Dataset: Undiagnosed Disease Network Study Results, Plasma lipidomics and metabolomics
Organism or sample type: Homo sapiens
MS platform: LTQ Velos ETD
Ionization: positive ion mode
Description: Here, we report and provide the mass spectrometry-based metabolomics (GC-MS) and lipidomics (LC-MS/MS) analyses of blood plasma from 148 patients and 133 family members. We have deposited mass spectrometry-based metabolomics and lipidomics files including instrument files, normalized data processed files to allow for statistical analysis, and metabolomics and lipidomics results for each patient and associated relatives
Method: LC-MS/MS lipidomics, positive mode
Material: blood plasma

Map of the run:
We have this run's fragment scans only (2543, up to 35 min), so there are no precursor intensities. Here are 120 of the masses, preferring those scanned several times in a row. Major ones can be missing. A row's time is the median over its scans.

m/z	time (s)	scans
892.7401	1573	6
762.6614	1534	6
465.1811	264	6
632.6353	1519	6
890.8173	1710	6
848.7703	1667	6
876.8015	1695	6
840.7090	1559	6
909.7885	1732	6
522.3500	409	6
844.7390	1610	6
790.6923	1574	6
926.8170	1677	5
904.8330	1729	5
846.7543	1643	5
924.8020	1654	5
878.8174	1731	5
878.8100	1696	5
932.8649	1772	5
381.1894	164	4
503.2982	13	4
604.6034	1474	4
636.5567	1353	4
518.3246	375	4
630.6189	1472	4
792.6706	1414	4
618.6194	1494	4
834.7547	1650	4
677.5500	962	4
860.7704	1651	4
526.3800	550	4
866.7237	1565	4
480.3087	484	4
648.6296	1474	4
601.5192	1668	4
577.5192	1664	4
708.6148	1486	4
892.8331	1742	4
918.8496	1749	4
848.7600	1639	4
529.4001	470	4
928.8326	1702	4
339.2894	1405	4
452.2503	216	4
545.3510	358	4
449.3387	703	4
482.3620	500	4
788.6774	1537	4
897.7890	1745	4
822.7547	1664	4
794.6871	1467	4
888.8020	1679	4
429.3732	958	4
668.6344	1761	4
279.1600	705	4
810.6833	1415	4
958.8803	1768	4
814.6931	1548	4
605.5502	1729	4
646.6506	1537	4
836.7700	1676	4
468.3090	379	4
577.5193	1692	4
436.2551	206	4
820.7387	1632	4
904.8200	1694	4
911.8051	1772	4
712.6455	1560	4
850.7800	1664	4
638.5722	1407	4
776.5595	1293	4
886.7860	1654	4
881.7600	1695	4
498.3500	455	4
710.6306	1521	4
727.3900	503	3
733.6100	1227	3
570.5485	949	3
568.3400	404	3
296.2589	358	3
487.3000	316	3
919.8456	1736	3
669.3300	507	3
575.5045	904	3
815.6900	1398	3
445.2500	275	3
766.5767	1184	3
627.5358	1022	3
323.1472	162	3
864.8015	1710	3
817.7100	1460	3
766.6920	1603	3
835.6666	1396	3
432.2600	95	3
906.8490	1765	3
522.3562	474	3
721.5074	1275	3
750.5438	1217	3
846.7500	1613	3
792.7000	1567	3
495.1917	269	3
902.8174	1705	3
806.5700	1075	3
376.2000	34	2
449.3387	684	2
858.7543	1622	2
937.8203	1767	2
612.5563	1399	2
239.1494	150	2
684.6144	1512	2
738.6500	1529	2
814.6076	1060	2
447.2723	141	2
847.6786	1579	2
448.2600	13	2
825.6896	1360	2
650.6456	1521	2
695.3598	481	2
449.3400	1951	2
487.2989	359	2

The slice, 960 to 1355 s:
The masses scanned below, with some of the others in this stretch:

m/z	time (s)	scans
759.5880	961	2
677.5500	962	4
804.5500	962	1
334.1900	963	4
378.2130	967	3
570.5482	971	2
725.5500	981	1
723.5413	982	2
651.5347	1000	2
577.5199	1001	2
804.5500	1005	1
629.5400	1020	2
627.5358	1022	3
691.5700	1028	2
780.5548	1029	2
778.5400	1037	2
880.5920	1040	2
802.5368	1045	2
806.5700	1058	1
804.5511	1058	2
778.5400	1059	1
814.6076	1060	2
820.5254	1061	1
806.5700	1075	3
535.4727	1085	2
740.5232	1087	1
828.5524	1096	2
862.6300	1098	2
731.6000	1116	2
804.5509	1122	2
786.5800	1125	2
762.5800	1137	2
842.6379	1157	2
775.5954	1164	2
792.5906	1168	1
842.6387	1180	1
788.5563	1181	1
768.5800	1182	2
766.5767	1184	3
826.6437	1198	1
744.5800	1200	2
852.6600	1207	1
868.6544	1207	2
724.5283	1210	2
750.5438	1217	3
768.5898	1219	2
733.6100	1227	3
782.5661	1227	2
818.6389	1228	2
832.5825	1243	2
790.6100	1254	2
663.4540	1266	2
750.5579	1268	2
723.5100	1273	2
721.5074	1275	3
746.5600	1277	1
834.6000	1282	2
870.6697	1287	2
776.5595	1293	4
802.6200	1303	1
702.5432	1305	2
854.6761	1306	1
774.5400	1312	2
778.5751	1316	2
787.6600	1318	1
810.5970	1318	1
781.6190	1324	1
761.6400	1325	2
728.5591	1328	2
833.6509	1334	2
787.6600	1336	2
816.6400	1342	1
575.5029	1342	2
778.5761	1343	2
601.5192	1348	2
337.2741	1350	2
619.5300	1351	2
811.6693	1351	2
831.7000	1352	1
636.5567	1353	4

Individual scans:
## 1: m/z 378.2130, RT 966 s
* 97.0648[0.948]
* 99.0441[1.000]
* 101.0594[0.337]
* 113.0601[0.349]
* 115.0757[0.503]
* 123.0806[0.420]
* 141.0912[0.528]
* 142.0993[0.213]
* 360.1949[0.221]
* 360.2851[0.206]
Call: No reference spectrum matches. Tentative formulas, best first: C17H32NO8+, score 0.44. Fragments with one fitting formula: 141.0912 C8H13O2+, 123.0806 C8H11O+, 115.0757 C6H11O2+, 113.0601 C6H9O2+.

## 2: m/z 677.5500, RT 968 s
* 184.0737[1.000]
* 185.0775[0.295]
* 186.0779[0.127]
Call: A weak lead: PE-Cer 35:1;O2, C37H75N2O6P, [M+H]+. What was isolated is the M+2 isotope of that ion. Confidence 0.50.

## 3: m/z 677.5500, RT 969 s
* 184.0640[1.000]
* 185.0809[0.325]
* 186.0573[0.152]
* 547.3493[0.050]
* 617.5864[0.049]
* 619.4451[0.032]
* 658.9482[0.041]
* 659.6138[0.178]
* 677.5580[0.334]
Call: Tentative composition C37H76N2O6P+. What was isolated is the M+2 isotope of that ion.

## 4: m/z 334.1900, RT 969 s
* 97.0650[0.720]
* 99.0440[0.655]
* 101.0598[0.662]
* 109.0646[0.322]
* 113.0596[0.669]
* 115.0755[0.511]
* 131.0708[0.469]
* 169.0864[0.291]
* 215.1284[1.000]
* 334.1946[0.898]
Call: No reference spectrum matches. No formula scored well. Fragments with one fitting formula: 131.0708 C6H11O3+, 115.0755 C6H11O2+, 101.0598 C5H9O2+, 97.0650 C6H9O+.

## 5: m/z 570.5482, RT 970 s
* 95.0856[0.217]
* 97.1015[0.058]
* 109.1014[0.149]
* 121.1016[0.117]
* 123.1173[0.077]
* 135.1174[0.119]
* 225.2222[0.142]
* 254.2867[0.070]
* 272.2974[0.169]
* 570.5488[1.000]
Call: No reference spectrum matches. No formula scored well. Fragments with one fitting formula: 135.1174 C10H15+, 123.1173 C9H15+, 121.1016 C9H13+, 109.1014 C8H13+, 97.1015 C7H13+, 95.0856 C7H11+.

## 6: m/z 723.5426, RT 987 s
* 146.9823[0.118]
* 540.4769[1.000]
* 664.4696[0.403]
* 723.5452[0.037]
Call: A weak lead: SM 34:2;O2, C39H77N2O6P, [M+Na]+. Confidence 0.55.
Peaks:
- 146.9823 C2H5NaO4P+
- 664.4696 C36H68NNaO6P+ (loss of C3H9N)
- 723.5452 C39H77N2NaO6P+ (precursor)

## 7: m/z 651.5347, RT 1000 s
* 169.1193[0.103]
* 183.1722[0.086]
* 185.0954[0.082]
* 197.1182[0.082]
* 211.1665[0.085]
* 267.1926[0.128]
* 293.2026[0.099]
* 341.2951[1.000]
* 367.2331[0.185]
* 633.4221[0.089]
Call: Tentative composition C43H71O4+. A better scan would help confirm this.

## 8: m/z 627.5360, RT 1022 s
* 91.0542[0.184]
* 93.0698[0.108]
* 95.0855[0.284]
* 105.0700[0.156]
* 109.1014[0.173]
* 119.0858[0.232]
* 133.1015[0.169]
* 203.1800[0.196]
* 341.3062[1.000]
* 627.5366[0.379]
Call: Tentative composition C41H71O4+.
Peaks:
- 91.0542 C7H7+
- 93.0698 C7H9+
- 95.0855 C7H11+
- 105.0700 C8H9+
- 109.1014 C8H13+
- 119.0858 C9H11+
- 133.1015 C10H13+
- 203.1800 C15H23+
- 341.3062 C21H41O3+
- 627.5366 C41H71O4+ (precursor)

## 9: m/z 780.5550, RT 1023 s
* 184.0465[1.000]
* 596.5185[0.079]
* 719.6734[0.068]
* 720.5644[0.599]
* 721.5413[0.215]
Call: The ion is C44H79NO8P+. A better scan would help confirm this.

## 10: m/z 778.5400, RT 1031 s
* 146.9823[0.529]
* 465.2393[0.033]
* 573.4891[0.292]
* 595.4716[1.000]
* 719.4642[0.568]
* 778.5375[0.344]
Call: Tentative composition C42H78NNaO8P+. Confidence 0.51. Likely class: Glycerophospholipids.
Peaks:
- 146.9823 C2H5NaO4P+
- 719.4642 C39H69NaO8P+ (loss of C3H9N)
- 778.5375 C42H78NNaO8P+ (precursor)

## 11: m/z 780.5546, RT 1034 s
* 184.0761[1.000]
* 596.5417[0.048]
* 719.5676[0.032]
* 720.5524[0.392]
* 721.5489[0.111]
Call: Probably PC 36:5, C44H78NO8P, as [M+H]+. Confidence 0.87.
Peaks:
- 184.0761 C12H10NO+
- 596.5417 C40H70NO2+ (loss of C4H9O6P)

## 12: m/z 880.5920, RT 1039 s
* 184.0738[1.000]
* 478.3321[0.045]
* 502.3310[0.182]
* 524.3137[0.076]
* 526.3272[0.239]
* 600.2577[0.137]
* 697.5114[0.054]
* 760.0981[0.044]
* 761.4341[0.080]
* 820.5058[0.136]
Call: Tentative composition C45H87NO13P+. A better scan would help confirm this. Confidence 0.75.
Peaks:
- 184.0738 C5H15NO4P+
- 502.3310 C26H49NO6P+

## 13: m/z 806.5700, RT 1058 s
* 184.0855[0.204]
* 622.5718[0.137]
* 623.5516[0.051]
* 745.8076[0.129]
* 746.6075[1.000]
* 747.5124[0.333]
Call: Tentative composition C46H81NO8P+. A better scan would help confirm this. Much of the strong signal is not assigned to this ion.

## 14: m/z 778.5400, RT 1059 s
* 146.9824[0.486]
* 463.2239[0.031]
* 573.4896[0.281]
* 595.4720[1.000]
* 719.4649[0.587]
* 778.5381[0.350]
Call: Tentative composition C42H78NNaO8P+. Confidence 0.51. Likely class: Glycerophospholipids.
Peaks:
- 146.9824 C2H5NaO4P+
- 573.4896 C37H65O4+
- 719.4649 C39H69NaO8P+ (loss of C3H9N)
- 778.5381 C42H78NNaO8P+ (precursor)

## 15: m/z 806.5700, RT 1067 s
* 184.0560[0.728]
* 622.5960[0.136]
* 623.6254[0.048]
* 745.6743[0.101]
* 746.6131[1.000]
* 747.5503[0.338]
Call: Tentative composition C46H81NO8P+. A better scan would help confirm this.

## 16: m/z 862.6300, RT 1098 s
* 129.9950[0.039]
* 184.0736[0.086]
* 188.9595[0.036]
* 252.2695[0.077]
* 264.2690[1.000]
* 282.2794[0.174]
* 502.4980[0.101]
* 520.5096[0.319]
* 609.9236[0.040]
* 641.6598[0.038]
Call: A weak lead: Hex2Cer 34:1;O2, C46H87NO13, [M+H]+. Confidence 0.69.
Peaks:
- 252.2695 C17H34N+
- 264.2690 C18H34N+
- 282.2794 C18H36NO+
- 502.4980 C34H64NO+
- 520.5096 C34H66NO2+

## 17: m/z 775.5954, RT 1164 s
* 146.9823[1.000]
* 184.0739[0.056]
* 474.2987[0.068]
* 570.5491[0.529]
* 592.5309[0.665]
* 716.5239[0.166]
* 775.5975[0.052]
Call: Tentative composition C42H84N2O8P+. A better scan would help confirm this. Confidence 0.79.
Peaks:
- 184.0739 C5H15NO4P+
- 474.2987 C24H45NO6P+
- 592.5309 C37H70NO4+ (loss of C5H14NO4P)
- 716.5239 C39H75NO8P+ (loss of C3H9N)
- 775.5975 C42H84N2O8P+ (precursor)

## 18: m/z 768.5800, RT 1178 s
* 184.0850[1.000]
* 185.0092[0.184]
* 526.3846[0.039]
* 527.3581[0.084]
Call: Tentative composition C44H81NO7P+. What was isolated is the M+2 isotope of that ion.

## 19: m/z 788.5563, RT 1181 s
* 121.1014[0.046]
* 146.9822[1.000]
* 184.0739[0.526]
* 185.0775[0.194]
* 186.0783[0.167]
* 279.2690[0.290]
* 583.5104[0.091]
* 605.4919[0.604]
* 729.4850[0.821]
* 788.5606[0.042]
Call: [M+Na]+ of PC O-36:5, C44H80NO7P. Confidence 0.91.
Peaks:
- 121.1014 C9H13+
- 146.9822 C2H5NaO4P+
- 279.2690 C19H35O+
- 583.5104 C39H67O3+
- 729.4850 C41H71NaO7P+ (loss of C3H9N)
- 788.5606 C44H80NNaO7P+ (precursor)

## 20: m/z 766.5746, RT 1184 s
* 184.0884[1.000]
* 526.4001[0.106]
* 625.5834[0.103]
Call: Appears at about the same time as scan 19, and the two masses fit one molecule, C44H80NO7P, as [M+Na]+ there and [M+H]+ here. From this scan alone: A weak lead: PC 36:3, C44H82NO8P, [M+H-H2O]+. A better scan would help confirm this. Confidence 0.68.

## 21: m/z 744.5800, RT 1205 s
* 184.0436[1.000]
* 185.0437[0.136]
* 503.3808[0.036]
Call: Tentative composition C42H81NO7P+. What was isolated is the M+2 isotope of that ion. Confidence 0.57.

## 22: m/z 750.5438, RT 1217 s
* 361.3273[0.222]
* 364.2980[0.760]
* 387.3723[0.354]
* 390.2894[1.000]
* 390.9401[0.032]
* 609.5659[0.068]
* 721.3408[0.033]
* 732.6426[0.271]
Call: Tentative composition C43H77NO7P+. A better scan would help confirm this. Confidence 0.77.
Peaks:
- 364.2980 C19H43NO3P+

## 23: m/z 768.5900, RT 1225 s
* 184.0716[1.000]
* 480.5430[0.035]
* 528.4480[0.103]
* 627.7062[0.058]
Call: Tentative composition C44H83NO7P+.

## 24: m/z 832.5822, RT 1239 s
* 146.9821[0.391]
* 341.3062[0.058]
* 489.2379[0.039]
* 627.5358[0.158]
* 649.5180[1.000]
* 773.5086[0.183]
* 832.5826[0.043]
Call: A weak lead: PC 38:4, C46H84NO8P, [M+Na]+. Confidence 0.50.
Peaks:
- 146.9821 C2H5NaO4P+
- 341.3062 C21H41O3+
- 773.5086 C43H75NaO8P+ (loss of C3H9N)
- 832.5826 C46H84NNaO8P+ (precursor)

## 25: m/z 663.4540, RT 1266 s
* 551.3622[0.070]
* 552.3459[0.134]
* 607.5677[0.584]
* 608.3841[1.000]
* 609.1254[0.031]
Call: The ion is C42H64O4P+. A better scan would help confirm this. Much of the strong signal is not assigned to this ion.

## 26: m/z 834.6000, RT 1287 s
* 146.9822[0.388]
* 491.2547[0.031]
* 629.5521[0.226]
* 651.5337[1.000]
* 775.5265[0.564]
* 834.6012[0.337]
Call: Tentative composition C46H86NNaO8P+. Confidence 0.59. Likely class: Glycerophospholipids.
Peaks:
- 146.9822 C2H5NaO4P+
- 775.5265 C43H77NaO8P+ (loss of C3H9N)
- 834.6012 C46H86NNaO8P+ (precursor)

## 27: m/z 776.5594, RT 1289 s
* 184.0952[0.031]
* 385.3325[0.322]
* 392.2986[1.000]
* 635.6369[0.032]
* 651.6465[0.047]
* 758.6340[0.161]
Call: Tentative composition C45H79NO7P+. A better scan would help confirm this.

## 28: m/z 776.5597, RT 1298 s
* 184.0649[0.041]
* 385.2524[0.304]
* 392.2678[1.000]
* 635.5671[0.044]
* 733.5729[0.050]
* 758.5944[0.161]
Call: The ion is C45H79NO7P+. Confidence 0.92. Likely class: Glycerophospholipids. A better scan would help confirm this.

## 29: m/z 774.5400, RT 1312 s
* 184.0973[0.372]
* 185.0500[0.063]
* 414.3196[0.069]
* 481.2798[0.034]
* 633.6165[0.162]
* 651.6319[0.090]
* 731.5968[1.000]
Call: The ion is C43H78NNaO7P+. Another ion of the same compound would help confirm this. Much of the strong signal is not assigned to this ion.

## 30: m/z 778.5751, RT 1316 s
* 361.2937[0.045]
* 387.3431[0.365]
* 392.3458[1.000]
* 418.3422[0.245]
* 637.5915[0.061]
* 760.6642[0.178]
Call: Tentative composition C45H81NO7P+. Confidence 0.80. Likely class: Glycerophospholipids. A better scan would help confirm this.
Peaks:
- 637.5915 C44H77O2+ (loss of CH4NO5P)

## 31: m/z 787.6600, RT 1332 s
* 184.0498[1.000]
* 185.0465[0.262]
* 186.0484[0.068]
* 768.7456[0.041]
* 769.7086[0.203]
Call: Probably SM 40:2;O2, C45H89N2O6P, as [M+H]+. What was isolated is the M+2 isotope of that ion. Confidence 0.82.

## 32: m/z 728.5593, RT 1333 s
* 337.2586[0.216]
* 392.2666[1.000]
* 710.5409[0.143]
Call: The ion is C41H79NO7P+. A better scan would help confirm this.

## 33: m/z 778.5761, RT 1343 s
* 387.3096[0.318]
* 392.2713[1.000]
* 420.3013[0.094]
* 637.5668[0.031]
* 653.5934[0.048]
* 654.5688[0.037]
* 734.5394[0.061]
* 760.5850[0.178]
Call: Tentative composition C45H81NO7P+.

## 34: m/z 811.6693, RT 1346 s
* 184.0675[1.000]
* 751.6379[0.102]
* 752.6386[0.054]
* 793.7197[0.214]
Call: Tentative composition C47H92N2O6P+. A better scan would help confirm this.

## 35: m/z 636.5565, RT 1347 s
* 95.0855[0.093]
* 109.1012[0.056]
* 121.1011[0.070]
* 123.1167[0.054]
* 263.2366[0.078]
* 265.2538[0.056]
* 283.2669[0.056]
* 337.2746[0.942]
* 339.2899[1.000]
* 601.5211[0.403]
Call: diacylglycerol; DG 18:1_18:2; C39H70O5; [M+NH4]+. Double-bond positions are not determined.
Peaks:
- 95.0855 C7H11+
- 109.1012 C8H13+
- 121.1011 C9H13+
- 123.1167 C9H15+
- 263.2366 C18H31O+
- 265.2538 C18H33O+
- 337.2746 C21H37O3+
- 339.2899 C21H39O3+
- 601.5211 C39H69O4+ (loss of H2O + NH3)

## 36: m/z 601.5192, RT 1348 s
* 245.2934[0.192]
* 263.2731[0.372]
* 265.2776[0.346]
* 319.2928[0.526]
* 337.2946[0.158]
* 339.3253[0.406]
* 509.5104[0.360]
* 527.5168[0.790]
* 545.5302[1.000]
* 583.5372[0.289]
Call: Appears at about the same time as scan 35, and the two masses fit one molecule, C39H70O5, as [M+NH4]+ there and [M+H-H2O]+ here. That would make the ion C39H69O4+.

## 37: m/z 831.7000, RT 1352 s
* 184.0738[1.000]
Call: Likely formula C47H95N2O7P ([M+H]+, ion C47H96N2O7P+). Confidence 0.85.
Peaks:
- 184.0738 C5H15NO4P+

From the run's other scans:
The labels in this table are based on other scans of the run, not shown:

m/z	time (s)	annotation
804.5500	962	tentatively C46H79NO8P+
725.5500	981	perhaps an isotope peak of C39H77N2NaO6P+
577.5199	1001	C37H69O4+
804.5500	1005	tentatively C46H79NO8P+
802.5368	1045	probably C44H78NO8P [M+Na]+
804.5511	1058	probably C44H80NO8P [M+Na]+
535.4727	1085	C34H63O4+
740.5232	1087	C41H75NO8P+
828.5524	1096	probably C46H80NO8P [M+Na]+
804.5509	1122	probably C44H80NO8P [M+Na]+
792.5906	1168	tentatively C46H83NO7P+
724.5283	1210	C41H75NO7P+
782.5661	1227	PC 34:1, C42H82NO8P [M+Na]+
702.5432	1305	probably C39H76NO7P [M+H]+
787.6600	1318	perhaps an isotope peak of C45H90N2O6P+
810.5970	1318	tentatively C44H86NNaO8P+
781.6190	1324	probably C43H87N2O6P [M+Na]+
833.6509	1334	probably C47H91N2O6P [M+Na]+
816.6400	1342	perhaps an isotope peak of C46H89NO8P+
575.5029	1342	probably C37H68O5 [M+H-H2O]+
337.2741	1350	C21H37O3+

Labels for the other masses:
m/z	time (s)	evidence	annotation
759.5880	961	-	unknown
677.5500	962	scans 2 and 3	perhaps an isotope peak of C37H76N2O6P+
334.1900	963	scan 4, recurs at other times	unknown (perhaps background, or a peak's tail)
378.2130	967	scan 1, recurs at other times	unknown (perhaps background, or a peak's tail)
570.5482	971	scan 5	unknown
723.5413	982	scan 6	tentatively SM 34:2;O2, C39H77N2O6P [M+Na]+
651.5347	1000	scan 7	tentatively C43H71O4+
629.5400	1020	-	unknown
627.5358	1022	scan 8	tentatively C41H71O4+
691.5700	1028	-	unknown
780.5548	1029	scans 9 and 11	likely PC 36:5, C44H78NO8P [M+H]+
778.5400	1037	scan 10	tentatively C42H78NNaO8P+
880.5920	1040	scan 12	tentatively C45H87NO13P+
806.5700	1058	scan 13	tentatively C46H81NO8P+ (the spectrum may be mixed)
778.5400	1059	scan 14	tentatively C42H78NNaO8P+
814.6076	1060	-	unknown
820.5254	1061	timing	probably [M+K]+ of the molecule that gives 804.5511 (C44H80NO8P)
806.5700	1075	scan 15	tentatively C46H81NO8P+
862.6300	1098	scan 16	tentatively Hex2Cer 34:1;O2, C46H87NO13 [M+H]+
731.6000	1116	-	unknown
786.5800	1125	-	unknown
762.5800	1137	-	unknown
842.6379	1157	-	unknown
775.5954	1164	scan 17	tentatively C42H84N2O8P+
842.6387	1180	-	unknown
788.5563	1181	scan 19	PC O-36:5, C44H80NO7P [M+Na]+
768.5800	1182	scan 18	perhaps an isotope peak of C44H81NO7P+
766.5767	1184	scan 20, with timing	tentatively PC 36:3, C44H82NO8P [M+H-H2O]+, though it may just be [M+H]+ of the molecule that gives 788.5563 (PC O-36:5)
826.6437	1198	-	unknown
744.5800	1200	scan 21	perhaps an isotope peak of C42H81NO7P+
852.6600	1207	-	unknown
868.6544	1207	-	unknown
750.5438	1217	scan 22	tentatively C43H77NO7P+
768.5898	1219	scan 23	tentatively C44H83NO7P+
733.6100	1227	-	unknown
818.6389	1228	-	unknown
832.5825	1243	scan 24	tentatively PC 38:4, C46H84NO8P [M+Na]+
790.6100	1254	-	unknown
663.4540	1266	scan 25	probably C42H64O4P+ (the spectrum may be mixed)
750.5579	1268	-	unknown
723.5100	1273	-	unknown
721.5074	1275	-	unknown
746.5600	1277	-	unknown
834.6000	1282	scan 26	tentatively C46H86NNaO8P+
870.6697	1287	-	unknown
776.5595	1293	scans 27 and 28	tentatively C45H79NO7P+
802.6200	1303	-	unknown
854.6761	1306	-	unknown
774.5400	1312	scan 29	probably C43H78NNaO7P+ (the spectrum may be mixed)
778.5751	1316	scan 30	tentatively C45H81NO7P+
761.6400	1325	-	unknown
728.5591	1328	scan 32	probably C41H79NO7P+
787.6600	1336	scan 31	perhaps an isotope peak of C45H90N2O6P+
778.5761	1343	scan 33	tentatively C45H81NO7P+
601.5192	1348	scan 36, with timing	probably [M+H-H2O]+ of the molecule that gives 636.5567 (DG 18:1_18:2)
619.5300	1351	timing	probably [M+H]+ of the molecule that gives 636.5567 (DG 18:1_18:2)
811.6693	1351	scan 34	tentatively C47H92N2O6P+
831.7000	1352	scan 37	probably C47H95N2O7P [M+H]+
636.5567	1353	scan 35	DG 18:1_18:2, C39H70O5 [M+NH4]+

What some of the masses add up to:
- At 1058 s, 2 masses probably come from one molecule, C44H80NO8P: 804.5511 [M+Na]+ and 820.5254 [M+K]+.
- At 1353 s, 3 masses probably come from one molecule, DG 18:1_18:2 (C39H70O5): 636.5567 [M+NH4]+, 619.5300 [M+H]+ and 601.5192 [M+H-H2O]+.